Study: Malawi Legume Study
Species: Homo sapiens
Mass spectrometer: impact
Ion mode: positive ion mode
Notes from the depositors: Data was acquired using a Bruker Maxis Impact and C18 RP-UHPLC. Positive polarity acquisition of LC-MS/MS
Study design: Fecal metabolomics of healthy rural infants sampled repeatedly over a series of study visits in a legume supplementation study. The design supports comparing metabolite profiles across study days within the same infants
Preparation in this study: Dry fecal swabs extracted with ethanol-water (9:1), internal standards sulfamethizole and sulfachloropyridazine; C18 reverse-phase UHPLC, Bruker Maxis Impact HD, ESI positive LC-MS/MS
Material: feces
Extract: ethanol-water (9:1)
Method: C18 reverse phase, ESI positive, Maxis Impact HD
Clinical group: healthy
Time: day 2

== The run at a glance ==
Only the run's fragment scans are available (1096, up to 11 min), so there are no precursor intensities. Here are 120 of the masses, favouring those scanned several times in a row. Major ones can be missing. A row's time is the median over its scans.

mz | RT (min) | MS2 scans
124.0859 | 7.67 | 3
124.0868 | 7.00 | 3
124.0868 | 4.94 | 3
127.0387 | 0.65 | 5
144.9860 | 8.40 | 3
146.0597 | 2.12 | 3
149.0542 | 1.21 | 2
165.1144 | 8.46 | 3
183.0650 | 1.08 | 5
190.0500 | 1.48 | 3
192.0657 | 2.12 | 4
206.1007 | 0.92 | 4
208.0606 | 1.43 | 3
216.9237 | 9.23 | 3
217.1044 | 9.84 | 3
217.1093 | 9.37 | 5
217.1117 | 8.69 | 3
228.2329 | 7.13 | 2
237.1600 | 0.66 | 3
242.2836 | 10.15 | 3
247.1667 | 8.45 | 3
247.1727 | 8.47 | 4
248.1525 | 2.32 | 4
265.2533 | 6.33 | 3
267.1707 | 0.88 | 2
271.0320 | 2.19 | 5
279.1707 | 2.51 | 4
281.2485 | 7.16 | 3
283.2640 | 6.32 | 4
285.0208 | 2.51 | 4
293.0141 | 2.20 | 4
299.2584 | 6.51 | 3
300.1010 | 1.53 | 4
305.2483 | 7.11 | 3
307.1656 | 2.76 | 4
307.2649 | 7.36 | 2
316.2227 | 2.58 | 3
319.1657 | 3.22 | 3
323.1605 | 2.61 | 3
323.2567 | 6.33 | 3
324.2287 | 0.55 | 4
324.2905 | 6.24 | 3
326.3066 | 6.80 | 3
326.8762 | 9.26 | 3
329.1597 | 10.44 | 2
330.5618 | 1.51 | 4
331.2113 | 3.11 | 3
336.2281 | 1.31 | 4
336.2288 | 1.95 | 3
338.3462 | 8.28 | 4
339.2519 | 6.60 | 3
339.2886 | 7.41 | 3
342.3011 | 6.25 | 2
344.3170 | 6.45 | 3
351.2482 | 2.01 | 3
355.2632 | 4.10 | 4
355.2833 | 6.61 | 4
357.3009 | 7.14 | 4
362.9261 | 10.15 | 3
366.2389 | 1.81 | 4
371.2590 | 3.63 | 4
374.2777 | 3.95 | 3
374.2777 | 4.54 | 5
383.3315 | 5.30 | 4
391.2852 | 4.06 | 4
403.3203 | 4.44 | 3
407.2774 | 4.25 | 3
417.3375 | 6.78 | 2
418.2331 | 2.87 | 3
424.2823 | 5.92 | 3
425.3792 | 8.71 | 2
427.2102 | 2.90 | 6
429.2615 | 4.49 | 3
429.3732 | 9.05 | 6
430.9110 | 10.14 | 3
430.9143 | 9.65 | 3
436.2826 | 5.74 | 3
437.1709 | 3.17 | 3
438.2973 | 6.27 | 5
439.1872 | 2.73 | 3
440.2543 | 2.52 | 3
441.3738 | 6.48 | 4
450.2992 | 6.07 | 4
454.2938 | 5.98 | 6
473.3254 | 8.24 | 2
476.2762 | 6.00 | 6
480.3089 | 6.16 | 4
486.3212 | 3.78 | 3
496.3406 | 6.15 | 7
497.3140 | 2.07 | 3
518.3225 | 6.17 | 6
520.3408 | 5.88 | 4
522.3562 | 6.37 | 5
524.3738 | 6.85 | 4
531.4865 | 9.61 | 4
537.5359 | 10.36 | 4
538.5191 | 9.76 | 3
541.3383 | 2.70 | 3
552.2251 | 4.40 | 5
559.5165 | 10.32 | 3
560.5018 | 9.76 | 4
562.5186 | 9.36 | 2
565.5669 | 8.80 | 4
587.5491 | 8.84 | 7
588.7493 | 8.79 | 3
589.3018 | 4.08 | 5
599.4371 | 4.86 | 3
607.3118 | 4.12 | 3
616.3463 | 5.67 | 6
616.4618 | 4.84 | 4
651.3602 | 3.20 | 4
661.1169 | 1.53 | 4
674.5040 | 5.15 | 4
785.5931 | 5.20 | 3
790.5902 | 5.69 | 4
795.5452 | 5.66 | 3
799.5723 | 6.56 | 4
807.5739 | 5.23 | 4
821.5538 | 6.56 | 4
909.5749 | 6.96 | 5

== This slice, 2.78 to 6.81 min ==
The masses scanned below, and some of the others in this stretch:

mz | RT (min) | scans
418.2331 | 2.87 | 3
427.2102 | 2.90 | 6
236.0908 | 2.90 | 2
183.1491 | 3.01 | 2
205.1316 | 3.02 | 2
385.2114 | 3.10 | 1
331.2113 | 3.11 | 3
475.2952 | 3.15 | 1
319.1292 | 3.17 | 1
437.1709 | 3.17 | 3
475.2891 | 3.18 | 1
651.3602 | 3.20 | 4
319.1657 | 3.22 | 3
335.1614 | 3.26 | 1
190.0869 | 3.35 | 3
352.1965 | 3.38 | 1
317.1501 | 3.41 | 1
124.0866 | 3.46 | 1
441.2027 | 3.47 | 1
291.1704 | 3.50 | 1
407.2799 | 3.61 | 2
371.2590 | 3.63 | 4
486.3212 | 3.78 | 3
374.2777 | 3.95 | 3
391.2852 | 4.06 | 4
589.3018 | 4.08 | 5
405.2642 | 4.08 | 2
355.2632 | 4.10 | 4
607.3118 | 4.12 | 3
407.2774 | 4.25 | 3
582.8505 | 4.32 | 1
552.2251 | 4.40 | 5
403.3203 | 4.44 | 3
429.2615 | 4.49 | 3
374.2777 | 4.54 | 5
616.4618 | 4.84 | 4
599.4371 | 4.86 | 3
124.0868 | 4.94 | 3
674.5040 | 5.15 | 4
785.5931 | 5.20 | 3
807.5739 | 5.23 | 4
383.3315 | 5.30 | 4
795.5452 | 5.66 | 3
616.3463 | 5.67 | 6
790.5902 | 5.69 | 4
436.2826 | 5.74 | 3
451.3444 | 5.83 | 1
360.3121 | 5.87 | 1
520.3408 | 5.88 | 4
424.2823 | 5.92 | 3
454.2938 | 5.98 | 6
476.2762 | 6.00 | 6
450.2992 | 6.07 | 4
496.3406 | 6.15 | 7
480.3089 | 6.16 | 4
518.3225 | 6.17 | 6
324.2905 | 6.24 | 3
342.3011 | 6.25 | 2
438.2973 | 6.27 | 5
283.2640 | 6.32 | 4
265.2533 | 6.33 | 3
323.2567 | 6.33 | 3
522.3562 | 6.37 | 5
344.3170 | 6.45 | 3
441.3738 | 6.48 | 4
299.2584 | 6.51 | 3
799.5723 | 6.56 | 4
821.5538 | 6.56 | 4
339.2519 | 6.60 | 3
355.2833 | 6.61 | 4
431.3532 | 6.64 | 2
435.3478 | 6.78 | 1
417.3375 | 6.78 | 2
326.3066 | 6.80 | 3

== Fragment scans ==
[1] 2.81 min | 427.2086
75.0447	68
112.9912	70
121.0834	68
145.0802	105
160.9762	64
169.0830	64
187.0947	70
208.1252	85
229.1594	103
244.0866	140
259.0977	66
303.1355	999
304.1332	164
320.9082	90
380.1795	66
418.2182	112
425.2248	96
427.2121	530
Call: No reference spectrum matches. No confident formula. Small ions: 75.0447 C3H7O2+.

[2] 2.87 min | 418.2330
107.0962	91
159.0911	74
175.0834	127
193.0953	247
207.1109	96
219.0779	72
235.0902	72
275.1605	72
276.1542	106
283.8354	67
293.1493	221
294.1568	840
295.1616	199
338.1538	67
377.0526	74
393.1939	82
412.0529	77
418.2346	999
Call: Ion formula probably C23H28N7O+. A better scan would help confirm this.
Assigned peaks:
159.0911: C10H11N2+
193.0953: C8H11N5O+•
207.1109: C9H13N5O+•
275.1605: C13H19N6O+ (C10H9N lost)
293.1493: C16H17N6+ (C7H11NO lost)
294.1568: C16H18N6+•
418.2346: C23H28N7O+ (precursor)
Chance of each structure for C23H27N7O [M+H]+:
O=C1NCC2(CCCC2)n2c1cc1cnc(Nc3ccc(N4CCCCC4)cn3)nc12 (0.13)
[C-]#[N+]c1c(C2CCNCC2)cc(Nc2cc(C)[nH]n2)nc1NCCOc1ccccc1 (0.05)
something else (0.82)

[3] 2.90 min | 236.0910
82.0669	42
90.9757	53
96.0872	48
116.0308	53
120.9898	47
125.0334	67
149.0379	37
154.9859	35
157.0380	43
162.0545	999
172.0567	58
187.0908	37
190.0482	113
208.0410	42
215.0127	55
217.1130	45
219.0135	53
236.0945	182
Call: Ion formula probably C12H14NO4+.
Assigned peaks:
162.0545: C9H8NO2+ (C3H6O2 lost)

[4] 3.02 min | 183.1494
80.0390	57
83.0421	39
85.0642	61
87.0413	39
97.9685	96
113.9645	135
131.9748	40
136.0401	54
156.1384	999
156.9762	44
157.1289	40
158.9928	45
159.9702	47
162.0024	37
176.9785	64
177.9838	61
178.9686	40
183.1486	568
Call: Likely formula C10H18N2O ([M+H]+, ion C10H19N2O+). A better scan would help confirm this.
Assigned peaks:
85.0642: C5H9O+ (C5H10N2 lost)
156.1384: C9H18NO+ (HCN lost)
183.1486: C10H19N2O+ (precursor)

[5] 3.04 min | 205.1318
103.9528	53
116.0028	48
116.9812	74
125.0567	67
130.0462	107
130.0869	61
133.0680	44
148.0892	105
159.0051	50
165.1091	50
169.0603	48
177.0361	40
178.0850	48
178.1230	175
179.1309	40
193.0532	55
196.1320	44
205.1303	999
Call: Appears at about the same time as scan 4, and together they fit one molecule, C10H18N2O, as [M+H]+ there and [M+Na]+ here. That would make the ion C10H18N2NaO+.

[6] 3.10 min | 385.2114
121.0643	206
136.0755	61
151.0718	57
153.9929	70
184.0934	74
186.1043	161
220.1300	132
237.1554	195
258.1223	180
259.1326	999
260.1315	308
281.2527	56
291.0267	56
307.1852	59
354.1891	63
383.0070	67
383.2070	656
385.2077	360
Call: Ion formula probably C22H29N2O4+. A better scan would help confirm this.

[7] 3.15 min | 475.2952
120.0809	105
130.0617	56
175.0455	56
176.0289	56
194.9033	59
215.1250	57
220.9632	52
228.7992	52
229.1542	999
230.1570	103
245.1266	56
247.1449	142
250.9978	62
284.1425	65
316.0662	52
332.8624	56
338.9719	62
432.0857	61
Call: Ion formula probably C25H39N4O5+. A better scan would help confirm this.
Assigned peaks:
120.0809: C8H10N+
130.0617: C4H8N3O2+
175.0455: C4H7N4O4+
176.0289: C4H6N3O5+
229.1542: C11H21N2O3+
245.1266: C14H17N2O2+
247.1449: C14H19N2O2+

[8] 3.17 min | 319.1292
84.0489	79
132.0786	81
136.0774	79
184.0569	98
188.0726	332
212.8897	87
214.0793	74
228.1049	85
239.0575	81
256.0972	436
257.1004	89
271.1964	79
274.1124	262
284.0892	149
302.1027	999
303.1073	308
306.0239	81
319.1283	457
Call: Ion formula probably C16H19N2O5+.
Assigned peaks:
256.0972: C15H14NO3+ (CH5NO2 lost)
302.1027: C16H16NO5+ (NH3 lost)
319.1283: C16H19N2O5+ (precursor)

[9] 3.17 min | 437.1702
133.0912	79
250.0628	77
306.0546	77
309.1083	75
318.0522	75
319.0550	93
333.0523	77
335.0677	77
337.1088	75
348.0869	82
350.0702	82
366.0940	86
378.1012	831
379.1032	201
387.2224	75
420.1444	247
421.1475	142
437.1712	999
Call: Ion formula probably C24H25N2O6+. A better scan would help confirm this.

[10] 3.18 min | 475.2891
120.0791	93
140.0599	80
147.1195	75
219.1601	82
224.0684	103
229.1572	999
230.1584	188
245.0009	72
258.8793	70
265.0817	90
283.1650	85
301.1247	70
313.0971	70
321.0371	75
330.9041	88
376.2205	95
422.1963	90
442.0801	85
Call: Ion formula probably C25H39N4O5+. A better scan would help confirm this.
Assigned peaks:
265.0817: C12H13N2O5+
283.1650: C14H23N2O4+ (C11H16N2O lost)
376.2205: C20H30N3O4+ (C5H9NO lost)

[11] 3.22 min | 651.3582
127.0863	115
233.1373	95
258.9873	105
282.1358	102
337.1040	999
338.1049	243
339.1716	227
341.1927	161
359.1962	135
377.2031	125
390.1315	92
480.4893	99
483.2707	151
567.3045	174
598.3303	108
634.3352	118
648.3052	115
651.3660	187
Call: Ion formula probably C32H51N4O10+. A better scan would help confirm this.
Assigned peaks:
127.0863: C6H11N2O+
233.1373: C11H21O5+
282.1358: C17H18N2O2+•
337.1040: C15H17N2O7+
341.1927: C13H29N2O8+
359.1962: C20H27N2O4+
377.2031: C15H29N4O7+
390.1315: C18H20N3O7+
598.3303: C29H48N3O10+ (C3H3N lost)
634.3352: C32H48N3O10+ (NH3 lost)
651.3660: C32H51N4O10+ (precursor)

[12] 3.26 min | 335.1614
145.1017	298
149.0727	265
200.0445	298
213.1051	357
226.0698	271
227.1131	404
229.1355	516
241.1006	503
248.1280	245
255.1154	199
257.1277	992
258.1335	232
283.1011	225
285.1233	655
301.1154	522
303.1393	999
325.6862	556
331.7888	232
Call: Ion formula probably C17H23N2O5+. A better scan would help confirm this.

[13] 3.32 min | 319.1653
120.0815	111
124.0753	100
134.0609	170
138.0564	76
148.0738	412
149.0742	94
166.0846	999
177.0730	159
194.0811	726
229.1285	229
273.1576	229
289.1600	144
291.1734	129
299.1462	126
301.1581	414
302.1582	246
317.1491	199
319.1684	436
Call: Likely formula C17H22N2O4 ([M+H]+, ion C17H23N2O4+).

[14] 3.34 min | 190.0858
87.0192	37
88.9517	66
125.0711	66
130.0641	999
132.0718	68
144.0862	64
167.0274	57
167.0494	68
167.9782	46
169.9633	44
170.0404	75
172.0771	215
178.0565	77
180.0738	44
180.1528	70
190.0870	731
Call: Likely formula C11H11NO2 ([M+H]+, ion C11H12NO2+). Likely class: Indoles and derivatives.
Assigned peaks:
130.0641: C9H8N+ (C2H4O2 lost)
190.0870: C11H12NO2+ (precursor)
Chance of each structure for C11H11NO2 [M+H]+:
Indole-3-propionic acid, O=C(O)CCc1c[nH]c2ccccc12 (0.33)
something else (0.67)

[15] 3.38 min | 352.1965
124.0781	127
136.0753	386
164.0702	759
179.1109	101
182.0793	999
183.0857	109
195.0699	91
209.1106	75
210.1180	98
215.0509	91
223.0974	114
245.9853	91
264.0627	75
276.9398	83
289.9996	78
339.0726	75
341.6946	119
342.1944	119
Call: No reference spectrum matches. Tentative formulas, best first: C15H30NO8+ 0.25.

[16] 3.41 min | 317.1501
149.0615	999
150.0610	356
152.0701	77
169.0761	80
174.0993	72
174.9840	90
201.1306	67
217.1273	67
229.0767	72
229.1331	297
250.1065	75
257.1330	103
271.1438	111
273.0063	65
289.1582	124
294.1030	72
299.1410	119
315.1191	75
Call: Ion formula probably C17H21N2O4+. Much of the strong signal is not assigned to this ion.

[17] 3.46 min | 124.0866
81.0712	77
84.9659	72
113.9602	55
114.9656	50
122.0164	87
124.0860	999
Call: Ion formula probably C6H10N3+.

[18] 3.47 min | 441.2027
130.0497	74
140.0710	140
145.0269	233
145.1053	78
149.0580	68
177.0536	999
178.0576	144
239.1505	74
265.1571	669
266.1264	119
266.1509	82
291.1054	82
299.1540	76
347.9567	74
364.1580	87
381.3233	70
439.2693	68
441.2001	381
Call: Likely Diferuloyl putrescine, COc1cc(C=CC(=O)NCCCCNC(=O)C=Cc2ccc(O)c(OC)c2)ccc1O (C24H28N2O6, [M+H]+).
Assigned peaks:
130.0497: C5H8NO3+
140.0710: C7H10NO2+
177.0536: C10H9O3+ feruloyl acylium
265.1571: C19H21O+ (C5H8N2O5 lost)
266.1264: C13H18N2O4+•
299.1540: C21H19N2+
441.2001: C24H29N2O6+ (precursor)
Chance of each structure for C24H28N2O6 [M+H]+:
Diferuloyl putrescine, COc1cc(C=CC(=O)NCCCCNC(=O)C=Cc2ccc(O)c(OC)c2)ccc1O (0.78)
something else (0.22)

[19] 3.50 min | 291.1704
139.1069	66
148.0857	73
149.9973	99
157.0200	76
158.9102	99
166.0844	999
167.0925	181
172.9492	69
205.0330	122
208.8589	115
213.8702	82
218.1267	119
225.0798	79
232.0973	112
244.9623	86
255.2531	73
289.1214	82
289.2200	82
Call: Ion formula probably C16H23N2O3+. A better scan would help confirm this. Much of the strong signal is not assigned to this ion.

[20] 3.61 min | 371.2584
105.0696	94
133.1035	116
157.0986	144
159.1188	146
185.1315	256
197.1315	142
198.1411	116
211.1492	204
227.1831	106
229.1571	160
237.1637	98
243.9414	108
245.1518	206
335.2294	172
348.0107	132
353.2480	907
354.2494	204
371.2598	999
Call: The ion is C24H35O3+.
Assigned peaks:
105.0696: C8H9+
185.1315: C14H17+ (C10H18O3 lost)
197.1315: C15H17+ (C9H18O3 lost)
198.1411: C15H18+•
211.1492: C16H19+ (C8H16O3 lost)
229.1571: C16H21O+ (C8H14O2 lost)
237.1637: C18H21+ (C6H14O3 lost)
245.1518: C16H21O2+ (C8H14O lost)
353.2480: C24H33O2+ (H2O lost)
371.2598: C24H35O3+ (precursor)

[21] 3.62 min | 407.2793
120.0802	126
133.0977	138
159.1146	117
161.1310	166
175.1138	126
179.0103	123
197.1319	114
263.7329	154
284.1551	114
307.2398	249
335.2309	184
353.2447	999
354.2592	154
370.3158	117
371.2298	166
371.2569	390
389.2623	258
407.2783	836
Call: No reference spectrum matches. No confident formula. Losses from the precursor: 2 H2O to 371.2569. Small ions: 120.0802 C8H10N+.

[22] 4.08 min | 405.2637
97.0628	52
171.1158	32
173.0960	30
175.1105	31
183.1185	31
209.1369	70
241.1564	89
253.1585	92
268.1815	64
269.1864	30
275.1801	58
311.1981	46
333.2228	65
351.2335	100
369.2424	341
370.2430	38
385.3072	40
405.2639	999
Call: Likely formula C24H36O5 ([M+H]+, ion C24H37O5+). Likely class: Steroids and steroid derivatives.
Assigned peaks:
171.1158: C13H15+
173.0960: C12H13O+
175.1105: C12H15O+
209.1369: C9H21O5+ (C15H16 lost)
268.1815: C19H24O+•
275.1801: C21H23+
311.1981: C21H27O2+
333.2228: C24H29O+
351.2335: C24H31O2+ (3 H2O lost)
369.2424: C24H33O3+ (2 H2O lost)
405.2639: C24H37O5+ (precursor)
Chance of each structure for C24H36O5 [M+H]+:
7alpha,12alpha-dihydroxy-3-oxochol-4-en-24-oate, CC(CCC(=O)O)C1CCC2C3C(O)CC4=CC(=O)CCC4(C)C3CC(O)C12C (0.45)
6beta,12alpha-Dihydroxy-3-oxochol-4-en-24-oic Acid, CC(CCC(=O)O)C1CCC2C3CC(O)C4=CC(=O)CCC4(C)C3CC(O)C12C (0.17)
CC(CCC(=O)O)C1CCC2C3C(O)CC4=CC(=O)CCC4(C)C3(O)CCC12C (0.05)
CCCOCC(=O)C1(O)CCC2C3CCC4=CC(=O)CCC4(C)C3C(O)CC21C (0.03)
something else (0.30)

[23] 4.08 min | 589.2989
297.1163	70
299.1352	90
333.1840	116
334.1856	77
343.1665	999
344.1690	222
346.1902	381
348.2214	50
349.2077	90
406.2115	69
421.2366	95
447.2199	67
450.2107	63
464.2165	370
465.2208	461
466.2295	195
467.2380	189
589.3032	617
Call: Likely formula C33H40N4O6 ([M+H]+, ion C33H41N4O6+). Likely class: Tetrapyrroles and derivatives.
Assigned peaks:
299.1352: C12H19N4O5+
333.1840: C23H25O2+
346.1902: C22H24N3O+
349.2077: C14H29N4O6+
406.2115: C24H28N3O3+ (C9H13NO3 lost)
464.2165: C26H30N3O5+ (C7H11NO lost)
467.2380: C26H33N3O5+•
589.3032: C33H41N4O6+ (precursor)
Chance of each structure for C33H40N4O6 [M+H]+:
CC=C1C(=Cc2[nH]c(C=C3N=C(CC4NC(=O)C(CC)=C4C)C(C)=C3CCC(=O)O)c(CCC(=O)O)c2C)NC(=O)C1C (in silico) (0.12)
something else (0.88)

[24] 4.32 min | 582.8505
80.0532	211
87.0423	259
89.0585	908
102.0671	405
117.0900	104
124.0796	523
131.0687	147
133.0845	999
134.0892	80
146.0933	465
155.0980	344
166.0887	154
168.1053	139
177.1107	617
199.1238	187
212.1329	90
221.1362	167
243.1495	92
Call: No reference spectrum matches. No confident formula. Small ions: 89.0585 C4H9O2+. Possible markers: 89.0585 (polyethylene glycol unit).

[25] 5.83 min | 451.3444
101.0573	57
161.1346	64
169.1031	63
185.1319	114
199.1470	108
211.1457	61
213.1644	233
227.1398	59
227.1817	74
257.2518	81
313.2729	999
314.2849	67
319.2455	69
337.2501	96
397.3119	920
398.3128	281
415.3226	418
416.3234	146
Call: Likely formula C27H46O5 ([M+H]+, ion C27H47O5+). Likely class: Steroids and steroid derivatives.
Assigned peaks:
185.1319: C14H17+
199.1470: C15H19+
213.1644: C16H21+
313.2729: C19H37O3+ (C8H10O2 lost)
319.2455: C17H35O5+ (C10H12 lost)
337.2501: C24H33O+
397.3119: C27H41O2+ (3 H2O lost)
415.3226: C27H43O3+ (2 H2O lost)

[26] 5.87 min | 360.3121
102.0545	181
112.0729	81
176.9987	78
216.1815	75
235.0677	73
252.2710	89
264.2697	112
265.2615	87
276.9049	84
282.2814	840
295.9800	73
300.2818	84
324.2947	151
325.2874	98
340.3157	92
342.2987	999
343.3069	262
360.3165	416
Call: Likely formula C20H41NO4 ([M+H]+, ion C20H42NO4+).
Assigned peaks:
102.0545: C4H8NO2+
264.2697: C18H34N+
342.2987: C20H40NO3+ (H2O lost)

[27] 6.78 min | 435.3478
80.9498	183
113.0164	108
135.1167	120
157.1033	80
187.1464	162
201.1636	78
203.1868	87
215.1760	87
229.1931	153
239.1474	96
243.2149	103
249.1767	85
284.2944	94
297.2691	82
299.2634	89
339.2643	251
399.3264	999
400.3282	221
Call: Ion formula probably C27H47O4+.

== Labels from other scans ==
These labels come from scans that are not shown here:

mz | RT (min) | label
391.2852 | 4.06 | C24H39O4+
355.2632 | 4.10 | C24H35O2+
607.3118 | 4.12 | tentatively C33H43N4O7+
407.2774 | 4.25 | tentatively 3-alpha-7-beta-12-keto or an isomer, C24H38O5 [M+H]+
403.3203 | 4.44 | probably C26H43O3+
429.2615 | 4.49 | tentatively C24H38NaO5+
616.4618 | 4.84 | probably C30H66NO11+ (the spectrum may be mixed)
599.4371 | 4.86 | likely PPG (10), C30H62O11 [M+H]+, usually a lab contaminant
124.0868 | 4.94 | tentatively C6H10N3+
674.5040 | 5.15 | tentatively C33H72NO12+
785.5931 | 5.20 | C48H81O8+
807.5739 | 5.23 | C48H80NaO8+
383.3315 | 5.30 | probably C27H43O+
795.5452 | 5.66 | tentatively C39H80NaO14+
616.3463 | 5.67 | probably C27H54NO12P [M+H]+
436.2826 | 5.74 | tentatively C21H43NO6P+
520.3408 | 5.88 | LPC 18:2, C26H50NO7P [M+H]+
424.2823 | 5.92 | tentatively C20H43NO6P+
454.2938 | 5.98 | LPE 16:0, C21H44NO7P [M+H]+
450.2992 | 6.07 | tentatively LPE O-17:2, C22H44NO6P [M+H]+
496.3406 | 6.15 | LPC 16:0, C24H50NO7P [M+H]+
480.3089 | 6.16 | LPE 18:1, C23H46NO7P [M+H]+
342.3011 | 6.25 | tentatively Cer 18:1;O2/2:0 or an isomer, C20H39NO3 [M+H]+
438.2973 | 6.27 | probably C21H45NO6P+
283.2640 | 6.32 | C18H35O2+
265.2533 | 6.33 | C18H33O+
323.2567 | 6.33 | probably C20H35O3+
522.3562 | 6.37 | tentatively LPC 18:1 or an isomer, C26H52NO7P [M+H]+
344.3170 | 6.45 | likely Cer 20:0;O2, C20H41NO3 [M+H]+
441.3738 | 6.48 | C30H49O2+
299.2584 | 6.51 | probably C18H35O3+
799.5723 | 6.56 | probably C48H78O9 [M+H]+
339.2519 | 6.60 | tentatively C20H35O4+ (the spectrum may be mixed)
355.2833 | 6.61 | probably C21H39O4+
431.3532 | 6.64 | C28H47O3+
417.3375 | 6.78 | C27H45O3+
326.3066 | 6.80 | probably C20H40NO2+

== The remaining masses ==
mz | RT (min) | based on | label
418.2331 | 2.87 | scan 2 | tentatively C23H28N7O+
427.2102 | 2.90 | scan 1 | no label
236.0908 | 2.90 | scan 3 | tentatively C12H14NO4+
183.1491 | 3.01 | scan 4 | probably C10H18N2O [M+H]+
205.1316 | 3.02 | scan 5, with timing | probably [M+Na]+ of the molecule that gives 183.1491 (C10H18N2O)
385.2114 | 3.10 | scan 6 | tentatively C22H29N2O4+
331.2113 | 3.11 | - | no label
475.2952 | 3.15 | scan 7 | tentatively C25H39N4O5+
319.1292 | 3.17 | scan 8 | tentatively C16H19N2O5+
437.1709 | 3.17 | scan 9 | tentatively C24H25N2O6+
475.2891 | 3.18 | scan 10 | tentatively C25H39N4O5+
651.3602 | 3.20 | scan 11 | tentatively C32H51N4O10+
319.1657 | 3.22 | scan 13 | probably C17H22N2O4 [M+H]+
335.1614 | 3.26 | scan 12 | tentatively C17H23N2O5+
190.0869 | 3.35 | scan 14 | probably C11H11NO2 [M+H]+
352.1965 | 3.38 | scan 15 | no label
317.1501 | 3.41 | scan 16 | tentatively C17H21N2O4+ (the spectrum may be mixed)
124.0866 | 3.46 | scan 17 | tentatively C6H10N3+
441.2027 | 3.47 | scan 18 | likely Diferuloyl putrescine, C24H28N2O6 [M+H]+
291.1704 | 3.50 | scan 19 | tentatively C16H23N2O3+ (the spectrum may be mixed)
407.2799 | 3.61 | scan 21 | no label
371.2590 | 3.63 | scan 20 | C24H35O3+
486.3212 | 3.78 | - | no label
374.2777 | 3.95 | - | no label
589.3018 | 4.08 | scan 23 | probably C33H40N4O6 [M+H]+
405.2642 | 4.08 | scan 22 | probably C24H36O5 [M+H]+
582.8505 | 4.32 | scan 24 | no label
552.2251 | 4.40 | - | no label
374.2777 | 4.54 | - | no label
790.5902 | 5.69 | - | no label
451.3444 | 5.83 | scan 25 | probably C27H46O5 [M+H]+
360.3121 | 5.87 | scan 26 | probably C20H41NO4 [M+H]+
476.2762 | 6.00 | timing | probably [M+Na]+ of the molecule that gives 454.2938 (LPE 16:0)
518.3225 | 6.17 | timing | probably [M+Na]+ of the molecule that gives 496.3406 (LPC 16:0)
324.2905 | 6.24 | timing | probably [M+H-H2O]+ of the molecule that gives 342.3011 (tentatively Cer 18:1;O2/2:0 or an isomer)
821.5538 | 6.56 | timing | probably [M+Na]+ of the molecule that gives 799.5723 (C48H78O9)
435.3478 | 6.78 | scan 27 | tentatively C27H47O4+

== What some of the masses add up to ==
- At 3.01 min, 2 masses probably come from one molecule, C10H18N2O: 183.1491 [M+H]+ and 205.1316 [M+Na]+.
- At 5.98 min, 2 masses probably come from one molecule, LPE 16:0 (C21H44NO7P): 454.2938 [M+H]+ and 476.2762 [M+Na]+.
- At 6.15 min, 2 masses probably come from one molecule, LPC 16:0 (C24H50NO7P): 496.3406 [M+H]+ and 518.3225 [M+Na]+.
- At 6.25 min, 2 masses probably come from one molecule, tentatively Cer 18:1;O2/2:0 or an isomer (C20H39NO3): 342.3011 [M+H]+ and 324.2905 [M+H-H2O]+.
- At 6.56 min, 2 masses probably come from one molecule, C48H78O9: 799.5723 [M+H]+ and 821.5538 [M+Na]+.